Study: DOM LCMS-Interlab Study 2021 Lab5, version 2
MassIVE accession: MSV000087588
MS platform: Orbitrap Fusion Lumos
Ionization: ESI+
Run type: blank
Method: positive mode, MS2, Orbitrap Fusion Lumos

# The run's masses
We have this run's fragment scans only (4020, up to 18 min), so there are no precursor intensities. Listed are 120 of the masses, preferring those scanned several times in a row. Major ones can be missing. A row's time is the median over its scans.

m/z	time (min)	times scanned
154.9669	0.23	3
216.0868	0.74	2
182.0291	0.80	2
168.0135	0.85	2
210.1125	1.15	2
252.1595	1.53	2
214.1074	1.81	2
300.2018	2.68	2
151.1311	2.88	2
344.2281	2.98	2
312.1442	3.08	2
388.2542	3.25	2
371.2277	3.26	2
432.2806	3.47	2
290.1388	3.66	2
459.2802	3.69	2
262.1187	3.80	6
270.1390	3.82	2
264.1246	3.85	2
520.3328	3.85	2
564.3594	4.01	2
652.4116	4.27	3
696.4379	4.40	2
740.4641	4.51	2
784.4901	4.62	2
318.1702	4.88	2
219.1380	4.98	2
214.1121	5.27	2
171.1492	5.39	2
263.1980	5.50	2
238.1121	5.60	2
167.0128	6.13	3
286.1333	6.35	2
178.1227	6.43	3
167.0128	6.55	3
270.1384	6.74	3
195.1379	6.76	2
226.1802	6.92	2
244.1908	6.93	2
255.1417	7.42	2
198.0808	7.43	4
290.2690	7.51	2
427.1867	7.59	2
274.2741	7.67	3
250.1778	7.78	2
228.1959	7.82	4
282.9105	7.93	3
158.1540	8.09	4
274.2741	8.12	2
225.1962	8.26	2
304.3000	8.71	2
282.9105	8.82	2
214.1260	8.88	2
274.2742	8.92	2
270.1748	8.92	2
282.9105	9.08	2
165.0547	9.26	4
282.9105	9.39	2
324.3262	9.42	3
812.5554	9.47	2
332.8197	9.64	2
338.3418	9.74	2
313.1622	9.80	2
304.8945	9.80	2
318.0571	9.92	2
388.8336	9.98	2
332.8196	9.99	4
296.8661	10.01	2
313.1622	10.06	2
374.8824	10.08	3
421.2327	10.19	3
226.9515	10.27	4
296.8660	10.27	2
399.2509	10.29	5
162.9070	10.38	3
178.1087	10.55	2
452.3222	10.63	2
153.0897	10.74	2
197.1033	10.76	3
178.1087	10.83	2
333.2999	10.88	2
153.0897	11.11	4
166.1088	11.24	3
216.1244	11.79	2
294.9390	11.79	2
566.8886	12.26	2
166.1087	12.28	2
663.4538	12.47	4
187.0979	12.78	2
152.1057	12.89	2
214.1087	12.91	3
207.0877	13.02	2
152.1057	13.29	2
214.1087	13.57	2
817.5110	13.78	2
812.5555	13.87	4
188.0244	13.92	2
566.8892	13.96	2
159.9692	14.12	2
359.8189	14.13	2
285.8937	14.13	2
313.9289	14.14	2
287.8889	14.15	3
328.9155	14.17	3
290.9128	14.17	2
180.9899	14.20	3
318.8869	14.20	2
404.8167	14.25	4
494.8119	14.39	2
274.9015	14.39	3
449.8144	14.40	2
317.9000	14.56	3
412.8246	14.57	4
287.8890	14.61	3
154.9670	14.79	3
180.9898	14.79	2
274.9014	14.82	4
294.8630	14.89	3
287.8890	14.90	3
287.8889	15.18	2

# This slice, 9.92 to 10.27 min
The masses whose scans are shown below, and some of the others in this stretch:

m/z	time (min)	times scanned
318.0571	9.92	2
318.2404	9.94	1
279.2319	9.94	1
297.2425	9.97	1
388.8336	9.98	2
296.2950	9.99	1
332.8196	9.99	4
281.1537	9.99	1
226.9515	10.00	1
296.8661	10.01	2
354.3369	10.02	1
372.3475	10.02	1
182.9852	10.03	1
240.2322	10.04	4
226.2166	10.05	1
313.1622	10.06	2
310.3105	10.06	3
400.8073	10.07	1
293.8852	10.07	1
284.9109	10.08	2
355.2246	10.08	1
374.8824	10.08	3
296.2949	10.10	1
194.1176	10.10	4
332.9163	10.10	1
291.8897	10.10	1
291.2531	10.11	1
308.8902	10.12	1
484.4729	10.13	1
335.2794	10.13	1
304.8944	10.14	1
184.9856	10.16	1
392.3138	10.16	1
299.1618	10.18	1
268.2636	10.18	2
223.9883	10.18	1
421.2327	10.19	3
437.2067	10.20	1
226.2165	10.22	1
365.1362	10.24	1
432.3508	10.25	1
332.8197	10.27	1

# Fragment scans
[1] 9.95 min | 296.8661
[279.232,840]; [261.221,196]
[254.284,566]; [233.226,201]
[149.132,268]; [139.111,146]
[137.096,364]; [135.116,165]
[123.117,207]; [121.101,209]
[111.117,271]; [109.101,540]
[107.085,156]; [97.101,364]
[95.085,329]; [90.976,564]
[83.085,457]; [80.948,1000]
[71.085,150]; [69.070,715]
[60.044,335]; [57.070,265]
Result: Small ions: 95.085 C7H11+, 83.085 C6H11+, 71.085 C5H11+, 69.070 C5H9+, 60.044 C2H6NO+, 57.070 C4H9+.

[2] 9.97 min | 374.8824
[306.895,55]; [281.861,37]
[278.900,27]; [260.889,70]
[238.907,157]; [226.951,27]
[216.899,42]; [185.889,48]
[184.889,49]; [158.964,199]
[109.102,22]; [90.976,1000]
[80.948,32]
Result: Reads as inorganic or metal-containing ion. Estimated probability 0.80.

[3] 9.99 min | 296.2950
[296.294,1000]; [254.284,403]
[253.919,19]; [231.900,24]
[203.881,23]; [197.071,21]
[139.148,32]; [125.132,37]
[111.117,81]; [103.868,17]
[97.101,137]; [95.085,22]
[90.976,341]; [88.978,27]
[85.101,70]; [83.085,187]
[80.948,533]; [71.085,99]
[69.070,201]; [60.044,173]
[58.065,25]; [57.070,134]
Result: Ion formula C19H38NO+; adduct and structure open. Estimated probability 1.00.
Annotated peaks: 57.070 = C4H9+; 58.065 = C3H8N+; 60.044 = C2H6NO+; 69.070 = C5H9+; 71.085 = C5H11+; 83.085 = C6H11+; 85.101 = C6H13+; 95.085 = C7H11+; 97.101 = C7H13+; 111.117 = C8H15+; 125.132 = C9H17+; 139.148 = C10H19+; 254.284 = C17H36N+ loss of C2H2O; 296.294 = precursor

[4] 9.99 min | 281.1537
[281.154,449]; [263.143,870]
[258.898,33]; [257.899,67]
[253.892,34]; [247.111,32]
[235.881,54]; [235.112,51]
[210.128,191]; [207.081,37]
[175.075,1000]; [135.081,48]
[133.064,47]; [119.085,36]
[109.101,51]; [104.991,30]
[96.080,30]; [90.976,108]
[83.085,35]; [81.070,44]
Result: Ion C19H21O2+, likely [M+H]+ of C19H20O2; structure open. Estimated probability 0.81.
Annotated peaks: 81.070 = C6H9+; 109.101 = C8H13+; 133.064 = C9H9O+; 135.081 = C9H11O+; 175.075 = C11H11O2+; 235.112 = C17H15O+ loss of C2H6O; 263.143 = C19H19O+ loss of H2O; 281.154 = precursor

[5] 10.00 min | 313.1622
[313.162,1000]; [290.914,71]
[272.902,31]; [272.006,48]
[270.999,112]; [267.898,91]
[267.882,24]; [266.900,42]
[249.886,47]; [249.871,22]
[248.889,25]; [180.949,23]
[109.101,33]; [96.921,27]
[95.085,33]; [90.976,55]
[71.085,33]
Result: Small ions: 109.101 C8H13+, 95.085 C7H11+, 71.085 C5H11+.

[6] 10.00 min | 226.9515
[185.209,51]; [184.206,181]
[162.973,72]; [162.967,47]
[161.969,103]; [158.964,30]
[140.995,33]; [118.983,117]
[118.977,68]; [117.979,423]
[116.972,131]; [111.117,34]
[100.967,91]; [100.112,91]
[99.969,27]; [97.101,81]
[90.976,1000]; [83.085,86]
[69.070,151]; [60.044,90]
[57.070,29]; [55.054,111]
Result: Reads as salt cluster ion. A better scan would help confirm this. Estimated probability 0.78.

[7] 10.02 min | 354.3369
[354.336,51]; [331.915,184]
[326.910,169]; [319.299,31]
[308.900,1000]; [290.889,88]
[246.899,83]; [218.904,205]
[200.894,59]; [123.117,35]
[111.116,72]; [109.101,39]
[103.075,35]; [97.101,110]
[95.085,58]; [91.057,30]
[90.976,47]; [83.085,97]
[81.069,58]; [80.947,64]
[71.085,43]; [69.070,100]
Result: Ion formula probably C22H44NO2+. Much of the strong signal is not assigned to this ion.

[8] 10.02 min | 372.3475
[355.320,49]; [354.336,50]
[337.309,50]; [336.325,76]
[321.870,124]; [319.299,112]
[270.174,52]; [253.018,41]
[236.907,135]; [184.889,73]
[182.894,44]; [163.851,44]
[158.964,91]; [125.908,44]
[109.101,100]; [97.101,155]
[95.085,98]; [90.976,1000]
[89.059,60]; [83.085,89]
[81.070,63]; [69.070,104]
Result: Ion formula C22H46NO3+; adduct and structure open. Much of the strong signal is not assigned to this ion.

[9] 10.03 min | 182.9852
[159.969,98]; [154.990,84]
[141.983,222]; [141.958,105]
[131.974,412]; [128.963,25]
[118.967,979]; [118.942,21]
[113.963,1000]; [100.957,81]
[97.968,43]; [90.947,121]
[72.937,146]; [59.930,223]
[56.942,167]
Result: Reads as inorganic or metal-containing ion. Estimated probability 0.80.

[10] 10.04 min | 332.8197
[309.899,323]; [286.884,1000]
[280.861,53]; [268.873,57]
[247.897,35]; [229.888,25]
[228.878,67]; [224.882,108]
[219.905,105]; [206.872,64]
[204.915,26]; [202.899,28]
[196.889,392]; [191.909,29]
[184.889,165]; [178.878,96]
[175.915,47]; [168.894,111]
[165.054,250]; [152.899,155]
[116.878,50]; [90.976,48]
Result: Reads as inorganic or metal-containing ion. Estimated probability 0.80.

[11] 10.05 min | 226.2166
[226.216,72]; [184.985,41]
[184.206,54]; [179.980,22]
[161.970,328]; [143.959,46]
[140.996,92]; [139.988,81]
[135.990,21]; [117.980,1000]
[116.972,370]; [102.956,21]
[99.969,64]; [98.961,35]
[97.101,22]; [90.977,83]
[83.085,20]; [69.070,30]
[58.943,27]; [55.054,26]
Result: Ion formula probably C14H28NO+. This spectrum alone may not be enough to confirm it. Much of the strong signal is not assigned to this ion.

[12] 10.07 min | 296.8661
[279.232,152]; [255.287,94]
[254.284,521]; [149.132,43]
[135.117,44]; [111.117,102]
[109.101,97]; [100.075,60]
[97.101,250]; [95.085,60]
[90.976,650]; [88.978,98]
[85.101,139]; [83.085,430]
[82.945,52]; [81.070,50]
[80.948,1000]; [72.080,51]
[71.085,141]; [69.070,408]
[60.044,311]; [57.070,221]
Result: Small ions: 95.085 C7H11+, 85.101 C6H13+, 83.085 C6H11+, 81.070 C6H9+, 72.080 C4H10N+, 71.085 C5H11+, 69.070 C5H9+, 60.044 C2H6NO+, 57.070 C4H9+.

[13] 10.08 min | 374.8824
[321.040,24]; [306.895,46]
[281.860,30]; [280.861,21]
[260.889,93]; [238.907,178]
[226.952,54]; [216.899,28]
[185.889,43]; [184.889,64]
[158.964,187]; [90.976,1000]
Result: Reads as inorganic or metal-containing ion. Estimated probability 0.80.

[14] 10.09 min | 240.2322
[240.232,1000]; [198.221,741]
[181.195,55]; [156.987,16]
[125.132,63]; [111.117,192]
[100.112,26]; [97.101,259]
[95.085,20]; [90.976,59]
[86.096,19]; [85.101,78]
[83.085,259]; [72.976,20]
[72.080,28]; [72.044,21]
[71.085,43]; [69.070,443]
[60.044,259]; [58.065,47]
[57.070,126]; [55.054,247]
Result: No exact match. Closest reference: N-(10-hydroxy-10-methylundecyl)acetamide, CC(=O)NCCCCCCCCCC(C)(C)O ([M+H-H2O]+ 226.2165), shifted by +14.0157 (+CH2). Ion formula C15H30NO+. Probably one more CH2 (methylated form or homolog); the site is not known. The scaffold is a hypothesis.
Annotated peaks: 55.054 = C4H7+; 57.070 = C4H9+; 60.044 = C2H6NO+; 69.070 = C5H9+; 71.085 = C5H11+; 72.044 = C3H6NO+; 83.085 = C6H11+; 85.101 = C6H13+; 97.101 = C7H13+; 100.112 = C6H14N+; 111.117 = C8H15+; 125.132 = C9H17+; 198.221 = C13H28N+ loss of C2H2O; 240.232 = precursor

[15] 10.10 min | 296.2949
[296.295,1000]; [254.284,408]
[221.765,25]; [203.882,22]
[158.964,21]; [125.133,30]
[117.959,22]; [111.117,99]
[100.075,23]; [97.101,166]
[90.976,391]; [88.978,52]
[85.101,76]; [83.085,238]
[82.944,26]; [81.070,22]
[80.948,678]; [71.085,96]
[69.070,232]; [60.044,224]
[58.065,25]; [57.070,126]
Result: Ion formula C19H38NO+; adduct and structure open. Estimated probability 1.00.
Annotated peaks: 57.070 = C4H9+; 60.044 = C2H6NO+; 69.070 = C5H9+; 71.085 = C5H11+; 83.085 = C6H11+; 85.101 = C6H13+; 97.101 = C7H13+; 111.117 = C8H15+; 125.133 = C9H17+; 254.284 = C17H36N+ loss of C2H2O; 296.295 = precursor

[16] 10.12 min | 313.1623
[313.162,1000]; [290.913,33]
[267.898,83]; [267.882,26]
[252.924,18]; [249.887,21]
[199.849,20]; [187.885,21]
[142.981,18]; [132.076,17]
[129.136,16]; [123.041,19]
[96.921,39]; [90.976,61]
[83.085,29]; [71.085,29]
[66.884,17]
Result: Small ions: 83.085 C6H11+, 71.085 C5H11+.

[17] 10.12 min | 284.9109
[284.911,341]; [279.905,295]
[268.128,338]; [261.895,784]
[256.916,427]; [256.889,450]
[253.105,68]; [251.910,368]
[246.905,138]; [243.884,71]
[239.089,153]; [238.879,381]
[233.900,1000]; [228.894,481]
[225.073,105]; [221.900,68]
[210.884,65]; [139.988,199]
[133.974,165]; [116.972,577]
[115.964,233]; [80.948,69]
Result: Reads as inorganic or metal-containing ion. Estimated probability 0.80.

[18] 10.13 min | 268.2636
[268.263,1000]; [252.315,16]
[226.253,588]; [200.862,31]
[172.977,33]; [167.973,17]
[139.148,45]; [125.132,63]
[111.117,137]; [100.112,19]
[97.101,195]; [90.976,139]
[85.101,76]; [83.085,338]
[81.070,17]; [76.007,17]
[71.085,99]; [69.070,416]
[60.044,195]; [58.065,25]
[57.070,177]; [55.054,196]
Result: Ion formula probably C17H34NO+. Estimated probability 0.88.
Annotated peaks: 55.054 = C4H7+; 57.070 = C4H9+; 58.065 = C3H8N+; 60.044 = C2H6NO+; 69.070 = C5H9+; 71.085 = C5H11+; 83.085 = C6H11+; 85.101 = C6H13+; 97.101 = C7H13+; 111.117 = C8H15+; 125.132 = C9H17+; 139.148 = C10H19+; 226.253 = C15H32N+ loss of C2H2O; 268.263 = precursor

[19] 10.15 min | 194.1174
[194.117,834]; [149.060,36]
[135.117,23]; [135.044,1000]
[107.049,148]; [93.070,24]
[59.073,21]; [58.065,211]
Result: Ion C11H16NO2+, likely [M]+ of C11H16NO2; structure open. Estimated probability 0.87.
Candidates for C11H16NO2 [M]+, with the chance of each: (4-carboxyphenyl)methyl-trimethylazanium, C[N+](C)(C)Cc1ccc(C(=O)O)cc1, p=0.57; (3-carboxyphenyl)methyl-trimethylazanium, C[N+](C)(C)Cc1cccc(C(=O)O)c1, p=0.06; not listed, p=0.37
Annotated peaks: 58.065 = C3H8N+; 107.049 = C7H7O+ loss of C4H9NO; 135.044 = C8H7O2+ loss of C3H9N; 194.117 = precursor

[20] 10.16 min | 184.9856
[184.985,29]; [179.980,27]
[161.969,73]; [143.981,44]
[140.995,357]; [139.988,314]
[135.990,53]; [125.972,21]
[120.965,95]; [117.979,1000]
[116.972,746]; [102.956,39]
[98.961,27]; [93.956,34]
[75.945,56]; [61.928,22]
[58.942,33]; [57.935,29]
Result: Reads as inorganic or metal-containing ion. Estimated probability 0.80.

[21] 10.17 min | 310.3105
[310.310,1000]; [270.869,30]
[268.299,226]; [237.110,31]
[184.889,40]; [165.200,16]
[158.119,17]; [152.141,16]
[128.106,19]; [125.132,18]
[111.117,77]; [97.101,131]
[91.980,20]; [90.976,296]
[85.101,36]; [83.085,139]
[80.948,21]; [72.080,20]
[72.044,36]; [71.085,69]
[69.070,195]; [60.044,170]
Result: Ion formula C20H40NO+; adduct and structure open. Estimated probability 1.00.
Annotated peaks: 60.044 = C2H6NO+; 69.070 = C5H9+; 71.085 = C5H11+; 72.044 = C3H6NO+; 72.080 = C4H10N+; 83.085 = C6H11+; 85.101 = C6H13+; 97.101 = C7H13+; 111.117 = C8H15+; 125.132 = C9H17+; 128.106 = C7H14NO+; 268.299 = C18H38N+ loss of C2H2O; 310.310 = precursor

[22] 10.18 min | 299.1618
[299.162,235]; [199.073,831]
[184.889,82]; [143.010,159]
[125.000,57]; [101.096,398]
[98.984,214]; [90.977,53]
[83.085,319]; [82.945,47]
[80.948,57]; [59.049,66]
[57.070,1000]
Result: Bis(2-butoxyethyl) hydrogen phosphate, C12H27O6P, [M+H]+, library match (level 2). SMILES CCCCOCCOP(=O)(O)OCCOCCCC.
Annotated peaks: 57.070 = C4H9+ (piece *CCCC); 59.049 = C3H7O+; 83.085 = C6H11+; 98.984 = H4O4P+; 101.096 = C6H13O+ (piece *CCOCCCC); 143.010 = C2H8O5P+; 199.073 = C6H16O5P+ (piece *OP(=O)(O)OCCOCCCC); 299.162 = precursor

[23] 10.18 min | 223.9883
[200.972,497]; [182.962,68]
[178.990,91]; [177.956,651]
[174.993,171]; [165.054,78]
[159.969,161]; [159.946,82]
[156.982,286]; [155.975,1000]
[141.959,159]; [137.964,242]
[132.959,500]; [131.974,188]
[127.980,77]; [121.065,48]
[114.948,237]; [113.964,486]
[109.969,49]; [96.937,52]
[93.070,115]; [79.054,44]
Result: Reads as inorganic or metal-containing ion. Estimated probability 0.80.

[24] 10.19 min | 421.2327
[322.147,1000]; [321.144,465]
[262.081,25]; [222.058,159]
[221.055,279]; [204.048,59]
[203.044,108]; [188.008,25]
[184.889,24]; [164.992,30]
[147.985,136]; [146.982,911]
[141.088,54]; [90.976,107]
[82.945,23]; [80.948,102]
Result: Ion C18H39NaO7P+, likely [M+Na]+ of C18H39O7P; structure open. Estimated probability 0.90. Likely class: Organic phosphoric acids and derivatives.
Candidates for C18H39O7P [M+Na]+, with the chance of each: Tri(butoxyethyl)phosphate, CCCCOCCOP(=O)(OCCOCCCC)OCCOCCCC, p=0.16; not listed, p=0.84
Annotated peaks: 141.088 = C6H14NaO2+; 146.982 = C2H5NaO4P+; 203.044 = C6H13NaO4P+; 221.055 = C6H15NaO5P+; 321.144 = C12H27NaO6P+

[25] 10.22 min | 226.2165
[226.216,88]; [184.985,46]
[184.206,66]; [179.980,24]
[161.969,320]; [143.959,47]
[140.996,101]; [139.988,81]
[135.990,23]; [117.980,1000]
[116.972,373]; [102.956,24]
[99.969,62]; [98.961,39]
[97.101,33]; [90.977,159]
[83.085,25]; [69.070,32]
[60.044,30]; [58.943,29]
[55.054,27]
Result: Ion formula probably C14H28NO+. This ion alone may not settle the call. Much of the strong signal is not assigned to this ion.

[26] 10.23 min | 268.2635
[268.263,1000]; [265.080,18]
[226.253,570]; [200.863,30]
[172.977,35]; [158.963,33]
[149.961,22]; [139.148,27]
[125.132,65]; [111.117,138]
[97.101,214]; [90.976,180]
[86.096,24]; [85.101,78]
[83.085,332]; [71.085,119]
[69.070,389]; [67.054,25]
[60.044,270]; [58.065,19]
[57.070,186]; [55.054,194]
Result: Ion formula probably C17H34NO+. Estimated probability 0.88.
Annotated peaks: 55.054 = C4H7+; 57.070 = C4H9+; 60.044 = C2H6NO+; 67.054 = C5H7+; 69.070 = C5H9+; 71.085 = C5H11+; 83.085 = C6H11+; 85.101 = C6H13+; 86.096 = C5H12N+; 97.101 = C7H13+; 111.117 = C8H15+; 125.132 = C9H17+; 139.148 = C10H19+; 226.253 = C15H32N+ loss of C2H2O; 268.263 = precursor

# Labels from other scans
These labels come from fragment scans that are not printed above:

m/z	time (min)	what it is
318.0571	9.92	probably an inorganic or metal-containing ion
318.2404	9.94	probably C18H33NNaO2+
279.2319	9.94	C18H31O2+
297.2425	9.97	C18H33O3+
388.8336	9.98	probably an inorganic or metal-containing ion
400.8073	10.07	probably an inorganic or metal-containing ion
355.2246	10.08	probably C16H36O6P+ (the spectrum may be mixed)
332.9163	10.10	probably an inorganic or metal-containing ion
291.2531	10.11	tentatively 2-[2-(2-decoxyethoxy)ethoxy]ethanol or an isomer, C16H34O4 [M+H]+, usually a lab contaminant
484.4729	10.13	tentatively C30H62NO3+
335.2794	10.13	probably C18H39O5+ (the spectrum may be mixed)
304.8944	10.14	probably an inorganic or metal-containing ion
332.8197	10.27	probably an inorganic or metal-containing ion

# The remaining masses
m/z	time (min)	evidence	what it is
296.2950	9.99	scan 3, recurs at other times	C19H38NO+ (perhaps background, or a peak's tail)
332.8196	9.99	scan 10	probably an inorganic or metal-containing ion
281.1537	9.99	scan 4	probably C19H20O2 [M+H]+
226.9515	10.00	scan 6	probably a salt cluster ion
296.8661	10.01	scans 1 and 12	unlabelled
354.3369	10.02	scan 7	tentatively C22H44NO2+ (the spectrum may be mixed)
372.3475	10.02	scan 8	probably C22H46NO3+ (the spectrum may be mixed)
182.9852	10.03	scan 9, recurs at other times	probably an inorganic or metal-containing ion (perhaps background, or a peak's tail)
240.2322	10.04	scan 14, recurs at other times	C15H30NO+ (perhaps background, or a peak's tail)
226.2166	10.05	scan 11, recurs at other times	tentatively C14H28NO+ (the spectrum may be mixed) (perhaps background, or a peak's tail)
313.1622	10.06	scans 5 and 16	unlabelled
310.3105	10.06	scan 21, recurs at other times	C20H40NO+ (perhaps background, or a peak's tail)
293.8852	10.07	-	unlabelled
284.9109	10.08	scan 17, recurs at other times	probably an inorganic or metal-containing ion (perhaps background, or a peak's tail)
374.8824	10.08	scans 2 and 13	probably an inorganic or metal-containing ion
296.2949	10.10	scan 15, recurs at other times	C19H38NO+ (perhaps background, or a peak's tail)
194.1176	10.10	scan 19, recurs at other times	probably C11H16NO2 [M]+ (perhaps background, or a peak's tail)
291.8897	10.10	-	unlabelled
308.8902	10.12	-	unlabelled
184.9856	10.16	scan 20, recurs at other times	probably an inorganic or metal-containing ion (perhaps background, or a peak's tail)
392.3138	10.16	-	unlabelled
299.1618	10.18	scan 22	putatively Bis(2-butoxyethyl) hydrogen phosphate, C12H27O6P [M+H]+, usually a lab contaminant
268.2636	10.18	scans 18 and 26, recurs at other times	tentatively C17H34NO+ (perhaps background, or a peak's tail)
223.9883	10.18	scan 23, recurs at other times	probably an inorganic or metal-containing ion (perhaps background, or a peak's tail)
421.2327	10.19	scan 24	probably C18H39O7P [M+Na]+
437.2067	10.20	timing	probably [M+K]+ of the molecule that gives 421.2327 (C18H39O7P)
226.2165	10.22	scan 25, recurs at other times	tentatively C14H28NO+ (the spectrum may be mixed) (perhaps background, or a peak's tail)
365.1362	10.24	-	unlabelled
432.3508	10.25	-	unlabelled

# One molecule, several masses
- At 10.19 min, 2 masses probably come from one molecule, C18H39O7P: 421.2327 [M+Na]+ and 437.2067 [M+K]+.